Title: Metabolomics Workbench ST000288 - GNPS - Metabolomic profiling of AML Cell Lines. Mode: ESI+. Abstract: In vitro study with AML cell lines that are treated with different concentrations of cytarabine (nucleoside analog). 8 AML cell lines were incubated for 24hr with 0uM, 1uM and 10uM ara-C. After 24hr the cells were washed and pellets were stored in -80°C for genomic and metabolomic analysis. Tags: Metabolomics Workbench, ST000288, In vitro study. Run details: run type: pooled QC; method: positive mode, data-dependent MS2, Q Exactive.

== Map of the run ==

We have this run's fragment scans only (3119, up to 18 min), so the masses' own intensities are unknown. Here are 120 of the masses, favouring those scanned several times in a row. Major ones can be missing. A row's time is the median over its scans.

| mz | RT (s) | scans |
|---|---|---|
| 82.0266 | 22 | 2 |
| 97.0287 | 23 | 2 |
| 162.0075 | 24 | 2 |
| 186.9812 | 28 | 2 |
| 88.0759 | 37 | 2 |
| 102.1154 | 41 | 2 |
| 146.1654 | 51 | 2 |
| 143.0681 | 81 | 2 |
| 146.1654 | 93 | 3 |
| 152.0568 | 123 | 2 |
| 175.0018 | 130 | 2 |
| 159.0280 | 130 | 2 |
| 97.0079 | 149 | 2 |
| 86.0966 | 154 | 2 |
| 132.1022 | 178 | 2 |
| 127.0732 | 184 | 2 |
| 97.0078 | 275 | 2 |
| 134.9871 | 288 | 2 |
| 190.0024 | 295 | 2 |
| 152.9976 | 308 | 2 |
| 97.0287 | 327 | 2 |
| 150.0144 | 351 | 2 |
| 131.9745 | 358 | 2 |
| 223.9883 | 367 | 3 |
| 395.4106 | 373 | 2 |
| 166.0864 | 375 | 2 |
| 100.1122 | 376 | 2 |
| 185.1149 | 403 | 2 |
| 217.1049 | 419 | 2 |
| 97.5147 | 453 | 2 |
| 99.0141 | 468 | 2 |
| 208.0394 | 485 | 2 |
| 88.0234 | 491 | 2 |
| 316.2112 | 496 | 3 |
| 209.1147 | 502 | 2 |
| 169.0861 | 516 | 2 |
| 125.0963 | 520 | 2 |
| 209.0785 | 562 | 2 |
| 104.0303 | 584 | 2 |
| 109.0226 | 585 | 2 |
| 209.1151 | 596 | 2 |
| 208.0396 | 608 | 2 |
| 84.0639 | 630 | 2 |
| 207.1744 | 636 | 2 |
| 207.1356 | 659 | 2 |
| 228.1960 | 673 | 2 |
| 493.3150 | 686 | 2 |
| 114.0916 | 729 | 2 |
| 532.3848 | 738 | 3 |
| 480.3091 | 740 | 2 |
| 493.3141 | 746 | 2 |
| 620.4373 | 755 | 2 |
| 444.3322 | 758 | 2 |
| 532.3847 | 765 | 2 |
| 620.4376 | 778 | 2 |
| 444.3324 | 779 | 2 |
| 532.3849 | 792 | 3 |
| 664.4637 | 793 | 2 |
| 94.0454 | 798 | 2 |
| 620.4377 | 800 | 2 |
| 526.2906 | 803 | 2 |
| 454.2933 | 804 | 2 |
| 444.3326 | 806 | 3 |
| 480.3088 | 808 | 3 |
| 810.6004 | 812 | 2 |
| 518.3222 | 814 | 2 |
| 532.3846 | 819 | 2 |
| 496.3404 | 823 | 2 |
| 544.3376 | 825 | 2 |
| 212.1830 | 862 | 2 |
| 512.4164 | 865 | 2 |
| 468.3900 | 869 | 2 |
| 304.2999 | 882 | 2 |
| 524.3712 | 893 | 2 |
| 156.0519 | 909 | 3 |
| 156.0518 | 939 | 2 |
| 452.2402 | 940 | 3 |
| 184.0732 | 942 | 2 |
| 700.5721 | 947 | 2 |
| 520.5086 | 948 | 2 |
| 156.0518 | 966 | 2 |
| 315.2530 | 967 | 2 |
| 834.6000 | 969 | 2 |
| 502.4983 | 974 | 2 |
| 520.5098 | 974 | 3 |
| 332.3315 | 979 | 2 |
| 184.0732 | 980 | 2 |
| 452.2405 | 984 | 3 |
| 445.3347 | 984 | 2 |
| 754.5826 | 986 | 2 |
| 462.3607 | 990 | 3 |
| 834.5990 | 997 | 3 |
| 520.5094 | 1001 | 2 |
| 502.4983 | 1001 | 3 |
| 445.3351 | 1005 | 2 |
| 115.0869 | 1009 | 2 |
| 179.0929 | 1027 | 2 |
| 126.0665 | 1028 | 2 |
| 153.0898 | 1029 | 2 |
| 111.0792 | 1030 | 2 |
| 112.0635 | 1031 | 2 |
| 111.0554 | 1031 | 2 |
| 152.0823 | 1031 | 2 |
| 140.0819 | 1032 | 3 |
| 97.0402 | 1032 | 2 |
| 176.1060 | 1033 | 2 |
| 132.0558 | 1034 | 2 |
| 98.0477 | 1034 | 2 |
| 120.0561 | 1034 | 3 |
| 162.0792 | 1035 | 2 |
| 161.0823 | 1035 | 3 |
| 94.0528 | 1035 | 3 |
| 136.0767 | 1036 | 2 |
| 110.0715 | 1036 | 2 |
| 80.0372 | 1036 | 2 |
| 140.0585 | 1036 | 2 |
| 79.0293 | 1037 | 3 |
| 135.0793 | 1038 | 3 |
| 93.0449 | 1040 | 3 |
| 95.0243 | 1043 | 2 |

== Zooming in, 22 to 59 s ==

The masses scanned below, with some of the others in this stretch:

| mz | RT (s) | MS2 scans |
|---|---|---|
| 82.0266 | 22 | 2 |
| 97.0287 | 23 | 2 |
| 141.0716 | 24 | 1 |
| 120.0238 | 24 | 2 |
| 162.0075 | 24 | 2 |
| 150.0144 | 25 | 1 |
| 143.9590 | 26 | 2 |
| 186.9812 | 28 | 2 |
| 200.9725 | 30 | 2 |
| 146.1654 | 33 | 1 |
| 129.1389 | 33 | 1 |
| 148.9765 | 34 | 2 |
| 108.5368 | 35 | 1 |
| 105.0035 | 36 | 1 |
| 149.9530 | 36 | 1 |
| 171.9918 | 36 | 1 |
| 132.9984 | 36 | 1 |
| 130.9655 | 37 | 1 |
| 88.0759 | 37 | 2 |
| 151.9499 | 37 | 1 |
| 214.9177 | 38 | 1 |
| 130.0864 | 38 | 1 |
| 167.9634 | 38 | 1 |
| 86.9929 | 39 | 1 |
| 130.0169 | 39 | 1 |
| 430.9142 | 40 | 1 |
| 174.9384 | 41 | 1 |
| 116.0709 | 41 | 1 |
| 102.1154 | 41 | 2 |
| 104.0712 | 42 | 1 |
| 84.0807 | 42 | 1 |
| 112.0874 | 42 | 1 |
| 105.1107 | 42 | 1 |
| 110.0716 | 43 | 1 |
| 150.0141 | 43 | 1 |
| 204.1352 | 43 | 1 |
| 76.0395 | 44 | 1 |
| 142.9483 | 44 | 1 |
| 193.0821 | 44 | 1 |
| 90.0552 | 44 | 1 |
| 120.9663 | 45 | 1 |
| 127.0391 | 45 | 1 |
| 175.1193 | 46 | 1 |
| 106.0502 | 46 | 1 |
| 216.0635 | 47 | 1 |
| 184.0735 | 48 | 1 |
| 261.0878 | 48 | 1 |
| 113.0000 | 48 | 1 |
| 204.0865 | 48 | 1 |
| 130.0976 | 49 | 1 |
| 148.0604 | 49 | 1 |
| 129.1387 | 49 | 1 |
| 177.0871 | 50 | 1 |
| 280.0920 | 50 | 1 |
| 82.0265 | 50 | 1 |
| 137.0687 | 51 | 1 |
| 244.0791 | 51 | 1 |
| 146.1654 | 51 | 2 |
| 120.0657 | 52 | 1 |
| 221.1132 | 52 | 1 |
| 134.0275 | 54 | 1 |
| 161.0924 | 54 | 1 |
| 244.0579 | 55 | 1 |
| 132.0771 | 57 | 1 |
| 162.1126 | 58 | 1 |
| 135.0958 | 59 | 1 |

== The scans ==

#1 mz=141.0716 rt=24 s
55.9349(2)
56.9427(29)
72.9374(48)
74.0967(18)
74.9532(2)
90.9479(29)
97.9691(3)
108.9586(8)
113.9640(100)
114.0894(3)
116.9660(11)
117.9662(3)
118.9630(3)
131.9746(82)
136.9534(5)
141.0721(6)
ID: Likely inorganic or metal-containing ion.

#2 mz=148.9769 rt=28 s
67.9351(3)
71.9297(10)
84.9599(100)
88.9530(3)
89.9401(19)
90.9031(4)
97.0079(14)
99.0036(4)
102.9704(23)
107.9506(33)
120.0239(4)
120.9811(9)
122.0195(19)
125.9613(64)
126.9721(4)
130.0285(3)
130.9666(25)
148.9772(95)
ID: Likely inorganic or metal-containing ion.

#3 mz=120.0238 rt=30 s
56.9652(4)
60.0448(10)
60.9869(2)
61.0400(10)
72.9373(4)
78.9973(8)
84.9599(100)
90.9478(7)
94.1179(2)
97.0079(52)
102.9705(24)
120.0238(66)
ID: Likely inorganic or metal-containing ion.

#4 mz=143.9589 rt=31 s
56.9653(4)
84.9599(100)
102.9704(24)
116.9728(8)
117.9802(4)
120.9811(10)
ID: Likely inorganic or metal-containing ion.

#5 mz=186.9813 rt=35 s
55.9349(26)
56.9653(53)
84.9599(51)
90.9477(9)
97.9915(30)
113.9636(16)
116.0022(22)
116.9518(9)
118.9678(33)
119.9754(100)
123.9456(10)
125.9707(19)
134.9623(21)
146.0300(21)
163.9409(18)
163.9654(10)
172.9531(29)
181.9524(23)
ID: Likely inorganic or metal-containing ion.

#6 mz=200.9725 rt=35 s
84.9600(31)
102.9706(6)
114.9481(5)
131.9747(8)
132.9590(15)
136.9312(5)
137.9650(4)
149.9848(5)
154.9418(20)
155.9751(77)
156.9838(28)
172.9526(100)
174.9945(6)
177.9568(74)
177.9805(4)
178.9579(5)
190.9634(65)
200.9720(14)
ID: Likely inorganic or metal-containing ion.

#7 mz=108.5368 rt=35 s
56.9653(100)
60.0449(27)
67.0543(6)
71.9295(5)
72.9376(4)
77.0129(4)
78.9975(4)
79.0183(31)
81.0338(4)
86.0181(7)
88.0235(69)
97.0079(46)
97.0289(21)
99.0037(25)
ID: No confident formula. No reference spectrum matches.

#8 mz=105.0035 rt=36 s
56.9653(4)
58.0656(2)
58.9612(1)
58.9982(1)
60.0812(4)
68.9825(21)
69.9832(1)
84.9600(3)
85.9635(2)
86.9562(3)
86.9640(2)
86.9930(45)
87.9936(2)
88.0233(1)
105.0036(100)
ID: Reads as magnesium adduct ion (MgCH5O4+). This scan alone may not settle the call.

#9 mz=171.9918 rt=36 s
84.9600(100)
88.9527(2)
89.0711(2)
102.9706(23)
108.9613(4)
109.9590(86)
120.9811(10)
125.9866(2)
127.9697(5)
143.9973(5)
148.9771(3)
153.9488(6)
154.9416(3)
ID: Likely inorganic or metal-containing ion.

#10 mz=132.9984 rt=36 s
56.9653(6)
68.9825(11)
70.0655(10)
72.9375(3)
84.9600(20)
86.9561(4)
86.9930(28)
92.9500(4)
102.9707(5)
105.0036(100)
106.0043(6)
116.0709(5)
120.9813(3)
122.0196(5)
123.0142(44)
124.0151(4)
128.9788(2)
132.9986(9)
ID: Reads as magnesium adduct ion (MgC2H5O5+).

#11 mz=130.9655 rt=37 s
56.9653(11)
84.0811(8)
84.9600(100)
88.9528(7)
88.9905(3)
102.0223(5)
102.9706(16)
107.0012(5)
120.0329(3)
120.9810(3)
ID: Likely inorganic or metal-containing ion.

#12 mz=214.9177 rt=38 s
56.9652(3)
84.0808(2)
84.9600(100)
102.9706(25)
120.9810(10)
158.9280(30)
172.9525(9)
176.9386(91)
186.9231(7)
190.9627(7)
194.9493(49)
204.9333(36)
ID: Likely inorganic or metal-containing ion.

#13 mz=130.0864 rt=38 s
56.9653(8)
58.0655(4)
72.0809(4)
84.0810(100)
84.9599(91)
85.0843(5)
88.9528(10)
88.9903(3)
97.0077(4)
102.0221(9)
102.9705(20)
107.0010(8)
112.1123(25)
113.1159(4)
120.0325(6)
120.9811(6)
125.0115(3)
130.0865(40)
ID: Ion formula C6H12NO2+; adduct and structure open. This scan alone may not settle the call.

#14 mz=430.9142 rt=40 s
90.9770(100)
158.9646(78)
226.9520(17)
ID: Likely salt cluster ion.

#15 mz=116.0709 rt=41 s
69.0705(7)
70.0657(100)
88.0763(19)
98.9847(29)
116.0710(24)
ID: Ion C5H10NO2+, likely [M+H]+ of C5H9NO2; structure open. Likely class: Carboxylic acids and derivatives.
Possible structures for C5H9NO2 [M+H]+ (probability):
Proline, O=C(O)C1CCCN1: 0.25
other: 0.75
Fragment ions:
70.0657 C4H8N+ loss of CH2O2
88.0763 C4H10NO+ loss of CO
116.0710 precursor

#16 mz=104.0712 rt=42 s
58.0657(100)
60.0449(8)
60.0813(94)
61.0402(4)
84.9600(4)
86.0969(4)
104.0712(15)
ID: Ion C4H10NO2+, likely [M+H]+ of C4H9NO2; structure open.
Fragment ions:
58.0657 C3H8N+ loss of CH2O2
60.0449 C2H6NO+ loss of C2H4O
60.0813 C3H10N+ loss of CO2
104.0712 precursor

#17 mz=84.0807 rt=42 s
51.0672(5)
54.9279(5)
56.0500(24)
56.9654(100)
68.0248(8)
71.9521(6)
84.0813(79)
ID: Ion formula C5H10N+; adduct and structure open. May be an in-source fragment.

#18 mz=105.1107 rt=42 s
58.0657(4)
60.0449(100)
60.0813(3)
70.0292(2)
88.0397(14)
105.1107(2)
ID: No confident formula. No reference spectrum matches.

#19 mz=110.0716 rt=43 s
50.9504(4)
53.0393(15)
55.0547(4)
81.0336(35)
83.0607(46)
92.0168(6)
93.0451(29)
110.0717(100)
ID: Ion C5H8N3+, likely [M+H]+ of C5H7N3; structure open.
Possible structures for C5H7N3 [M+H]+ (probability):
3,4-diaminopyridine, N=c1cc[nH]cc1N: 0.16
2,3-Diaminopyridine, Nc1cccnc1N: 0.04
other: 0.80
Fragment ions:
53.0393 C4H5+ loss of CH3N3
55.0547 C4H7+ loss of CHN3
83.0607 C4H7N2+ loss of HCN
93.0451 C5H5N2+ loss of NH3
110.0717 precursor

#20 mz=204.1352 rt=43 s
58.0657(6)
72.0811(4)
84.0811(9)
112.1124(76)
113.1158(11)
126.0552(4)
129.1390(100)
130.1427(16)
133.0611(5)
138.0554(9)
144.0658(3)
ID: Formula candidates: C8H18N3O3+, score 0.10. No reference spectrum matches.

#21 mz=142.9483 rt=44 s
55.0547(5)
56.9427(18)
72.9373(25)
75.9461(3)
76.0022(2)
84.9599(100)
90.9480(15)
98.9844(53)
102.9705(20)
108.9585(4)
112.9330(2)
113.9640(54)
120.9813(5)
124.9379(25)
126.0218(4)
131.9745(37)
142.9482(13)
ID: Likely inorganic or metal-containing ion.

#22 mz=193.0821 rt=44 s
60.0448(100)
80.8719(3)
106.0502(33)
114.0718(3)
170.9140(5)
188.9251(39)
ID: Best ion formula, uncertain: C6H13N2O5+.
Possible structures for C6H12N2O5 [M+H]+ (probability):
H-ser-ser-oh, NC(CO)C(=O)NC(CO)C(=O)O: 0.38
other: 0.62
Fragment ions:
60.0448 C2H6NO+
106.0502 C3H8NO3+ loss of C3H5NO2

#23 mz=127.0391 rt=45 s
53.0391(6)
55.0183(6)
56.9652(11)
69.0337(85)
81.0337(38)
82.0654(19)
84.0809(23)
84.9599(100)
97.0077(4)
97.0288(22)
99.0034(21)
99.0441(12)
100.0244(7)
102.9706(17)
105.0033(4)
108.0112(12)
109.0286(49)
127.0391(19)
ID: Losses from the precursor: H2O to 109.0286, CO to 99.0441, CH2O to 97.0288, CH2O2 to 81.0337. No confident formula. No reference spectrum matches.

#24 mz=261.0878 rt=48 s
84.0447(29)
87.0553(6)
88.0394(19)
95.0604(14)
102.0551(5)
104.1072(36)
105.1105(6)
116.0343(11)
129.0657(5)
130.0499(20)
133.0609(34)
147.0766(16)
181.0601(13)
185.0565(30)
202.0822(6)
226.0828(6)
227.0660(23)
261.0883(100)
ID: Tentatively 4-(2-Hydroxyethyl)-1-piperazineethanesulfonic acid, O=S(=O)(O)CCN1CCN(CCO)CC1 (C8H18N2O4S, [M+Na]+). This ion alone may not settle the call.
Fragment ions:
84.0447 C4H6NO+
87.0553 C3H7N2O+
88.0394 C3H6NO2+
95.0604 C5H7N2+
102.0551 C4H8NO2+
104.1072 C5H14NO+
116.0343 C4H6NO3+
129.0657 C5H9N2O2+
130.0499 C5H8NO3+
133.0609 C4H9N2O3+
147.0766 C5H11N2O3+
261.0883 precursor

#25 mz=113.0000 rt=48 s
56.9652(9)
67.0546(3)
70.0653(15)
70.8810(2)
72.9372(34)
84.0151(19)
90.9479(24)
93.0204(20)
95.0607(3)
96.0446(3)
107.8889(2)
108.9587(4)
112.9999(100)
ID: No confident formula. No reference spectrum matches.

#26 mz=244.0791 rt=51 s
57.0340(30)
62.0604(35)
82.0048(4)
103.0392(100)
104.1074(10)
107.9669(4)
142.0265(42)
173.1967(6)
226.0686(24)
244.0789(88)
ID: Ion C8H15NNaO6+, likely [M+Na]+ of C8H15NO6; structure open. This ion alone may not settle the call.
Fragment ions:
57.0340 C3H5O+
62.0604 C2H8NO+
103.0392 C4H7O3+
104.1074 C5H14NO+
226.0686 C8H13NNaO5+ loss of H2O
244.0789 precursor

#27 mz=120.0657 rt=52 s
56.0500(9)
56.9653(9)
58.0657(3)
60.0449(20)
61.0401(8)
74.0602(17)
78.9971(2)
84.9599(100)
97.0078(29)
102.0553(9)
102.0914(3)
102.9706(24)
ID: Ion formula C4H10NO3+; adduct and structure open. May be an in-source fragment. Much of the strong signal is not assigned to this ion.

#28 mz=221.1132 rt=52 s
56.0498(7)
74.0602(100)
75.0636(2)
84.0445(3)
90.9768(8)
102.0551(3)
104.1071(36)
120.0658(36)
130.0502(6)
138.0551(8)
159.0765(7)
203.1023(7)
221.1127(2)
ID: Tentatively threonyl-threonine, CC(O)C(N)C(=O)NC(C(=O)O)C(C)O or a related isomer (C8H16N2O5, [M+H]+). Likely class: Carboxylic acids and derivatives.
Fragment ions:
56.0498 C3H6N+
74.0602 C3H8NO+
104.1071 C5H14NO+
120.0658 C4H10NO3+
130.0502 C5H8NO3+ loss of C3H9NO2
138.0551 C7H8NO2+
159.0765 C6H11N2O3+ loss of C2H6O2
203.1023 C8H15N2O4+ loss of H2O
221.1127 precursor

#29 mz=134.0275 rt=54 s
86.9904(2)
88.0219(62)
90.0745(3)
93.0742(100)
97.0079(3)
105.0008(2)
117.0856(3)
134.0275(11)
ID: Ion formula C4H8NO2S+; adduct and structure open. Much of the strong signal is not assigned to this ion.

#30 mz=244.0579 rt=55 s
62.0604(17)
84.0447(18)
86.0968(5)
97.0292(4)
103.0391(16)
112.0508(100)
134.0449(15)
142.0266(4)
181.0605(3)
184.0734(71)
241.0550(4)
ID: Losses from the precursor: C2H8NO4P to 103.0391. No confident formula. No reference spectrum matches.

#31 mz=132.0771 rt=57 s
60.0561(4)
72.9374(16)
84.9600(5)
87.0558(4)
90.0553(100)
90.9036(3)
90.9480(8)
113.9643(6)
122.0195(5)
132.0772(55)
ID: [M+H]+ of C4H9N3O2, probably Creatine, CN(CC(=O)O)C(=N)N.
Possible structures for C4H9N3O2 [M+H]+ (probability):
Creatine, CN(CC(=O)O)C(=N)N: 0.84
other: 0.16
Fragment ions:
87.0558 C3H7N2O+ loss of CH3NO
90.0553 C3H8NO2+ loss of CH2N2
132.0772 precursor

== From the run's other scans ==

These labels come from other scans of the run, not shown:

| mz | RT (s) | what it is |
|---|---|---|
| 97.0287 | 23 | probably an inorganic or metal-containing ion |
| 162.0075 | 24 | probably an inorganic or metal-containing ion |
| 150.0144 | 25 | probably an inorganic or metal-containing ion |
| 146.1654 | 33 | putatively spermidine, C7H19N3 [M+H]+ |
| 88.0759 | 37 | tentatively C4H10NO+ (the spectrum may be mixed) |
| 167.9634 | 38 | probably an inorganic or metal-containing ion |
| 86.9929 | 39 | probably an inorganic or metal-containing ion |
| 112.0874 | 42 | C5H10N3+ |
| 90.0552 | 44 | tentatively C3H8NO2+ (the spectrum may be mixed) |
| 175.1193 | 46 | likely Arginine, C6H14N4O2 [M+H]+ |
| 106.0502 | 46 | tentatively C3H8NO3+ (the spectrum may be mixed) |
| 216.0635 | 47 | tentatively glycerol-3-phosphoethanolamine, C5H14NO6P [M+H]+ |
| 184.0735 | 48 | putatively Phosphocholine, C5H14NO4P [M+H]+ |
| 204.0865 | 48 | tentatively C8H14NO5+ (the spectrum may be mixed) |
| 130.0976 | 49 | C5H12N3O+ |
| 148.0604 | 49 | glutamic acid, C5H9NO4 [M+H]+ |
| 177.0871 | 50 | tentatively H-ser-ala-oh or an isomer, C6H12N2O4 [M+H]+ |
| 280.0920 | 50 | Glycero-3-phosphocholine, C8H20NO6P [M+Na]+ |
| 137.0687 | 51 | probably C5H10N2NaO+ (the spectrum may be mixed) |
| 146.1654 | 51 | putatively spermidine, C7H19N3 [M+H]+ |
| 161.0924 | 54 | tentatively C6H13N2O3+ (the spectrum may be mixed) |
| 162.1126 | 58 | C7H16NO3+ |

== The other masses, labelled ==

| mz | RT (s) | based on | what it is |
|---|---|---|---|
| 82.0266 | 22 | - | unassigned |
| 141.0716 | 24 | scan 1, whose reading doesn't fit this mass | unassigned |
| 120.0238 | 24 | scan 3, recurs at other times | probably an inorganic or metal-containing ion (perhaps background, or a peak's tail) |
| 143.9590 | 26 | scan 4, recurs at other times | probably an inorganic or metal-containing ion (perhaps background, or a peak's tail) |
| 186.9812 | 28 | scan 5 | probably an inorganic or metal-containing ion |
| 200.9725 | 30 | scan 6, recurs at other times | probably an inorganic or metal-containing ion (perhaps background, or a peak's tail) |
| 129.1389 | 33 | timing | probably [M+H-NH3]+ of the molecule that gives 146.1654 (putatively spermidine) |
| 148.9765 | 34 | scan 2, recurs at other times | probably an inorganic or metal-containing ion (perhaps background, or a peak's tail) |
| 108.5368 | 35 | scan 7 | unassigned |
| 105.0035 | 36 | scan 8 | probably a magnesium adduct ion |
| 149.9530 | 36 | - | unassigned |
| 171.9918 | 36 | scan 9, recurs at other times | probably an inorganic or metal-containing ion (perhaps background, or a peak's tail) |
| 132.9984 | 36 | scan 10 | probably a magnesium adduct ion |
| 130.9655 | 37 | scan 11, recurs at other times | probably an inorganic or metal-containing ion (perhaps background, or a peak's tail) |
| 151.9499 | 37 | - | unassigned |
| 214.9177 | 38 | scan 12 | probably an inorganic or metal-containing ion |
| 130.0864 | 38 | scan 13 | probably C6H12NO2+ |
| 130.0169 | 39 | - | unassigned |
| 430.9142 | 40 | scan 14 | probably a salt cluster ion |
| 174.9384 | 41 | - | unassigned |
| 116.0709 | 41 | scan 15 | probably C5H9NO2 [M+H]+ |
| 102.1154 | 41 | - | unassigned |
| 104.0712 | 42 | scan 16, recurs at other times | probably C4H9NO2 [M+H]+ (perhaps background, or a peak's tail) |
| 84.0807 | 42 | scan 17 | probably C5H10N+ |
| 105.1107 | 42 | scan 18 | unassigned |
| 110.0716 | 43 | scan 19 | probably C5H7N3 [M+H]+ |
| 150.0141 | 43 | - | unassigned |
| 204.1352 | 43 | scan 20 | unassigned |
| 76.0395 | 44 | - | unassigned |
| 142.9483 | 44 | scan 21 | probably an inorganic or metal-containing ion |
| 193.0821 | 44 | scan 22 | tentatively C6H13N2O5+ |
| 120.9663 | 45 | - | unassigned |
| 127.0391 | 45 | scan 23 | unassigned |
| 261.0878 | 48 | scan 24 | tentatively 4-(2-Hydroxyethyl)-1-piperazineethanesulfonic acid, C8H18N2O4S [M+Na]+, usually a lab contaminant |
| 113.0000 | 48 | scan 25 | unassigned |
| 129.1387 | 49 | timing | probably [M+H-NH3]+ of the molecule that gives 146.1654 (putatively spermidine) |
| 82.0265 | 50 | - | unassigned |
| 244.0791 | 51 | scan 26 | probably C8H15NO6 [M+Na]+ |
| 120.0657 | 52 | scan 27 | probably C4H10NO3+ (the spectrum may be mixed) |
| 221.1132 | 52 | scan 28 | tentatively threonyl-threonine or an isomer, C8H16N2O5 [M+H]+ |
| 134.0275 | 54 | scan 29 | probably C4H8NO2S+ (the spectrum may be mixed) |
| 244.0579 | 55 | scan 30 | unassigned |
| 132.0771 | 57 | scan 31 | likely Creatine, C4H9N3O2 [M+H]+ |
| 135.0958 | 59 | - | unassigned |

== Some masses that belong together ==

- At 33 s, 2 masses probably come from one molecule, putatively spermidine (C7H19N3): 146.1654 [M+H]+ and 129.1389 [M+H-NH3]+.
- At 51 s, 2 masses probably come from one molecule, putatively spermidine (C7H19N3): 146.1654 [M+H]+ and 129.1387 [M+H-NH3]+.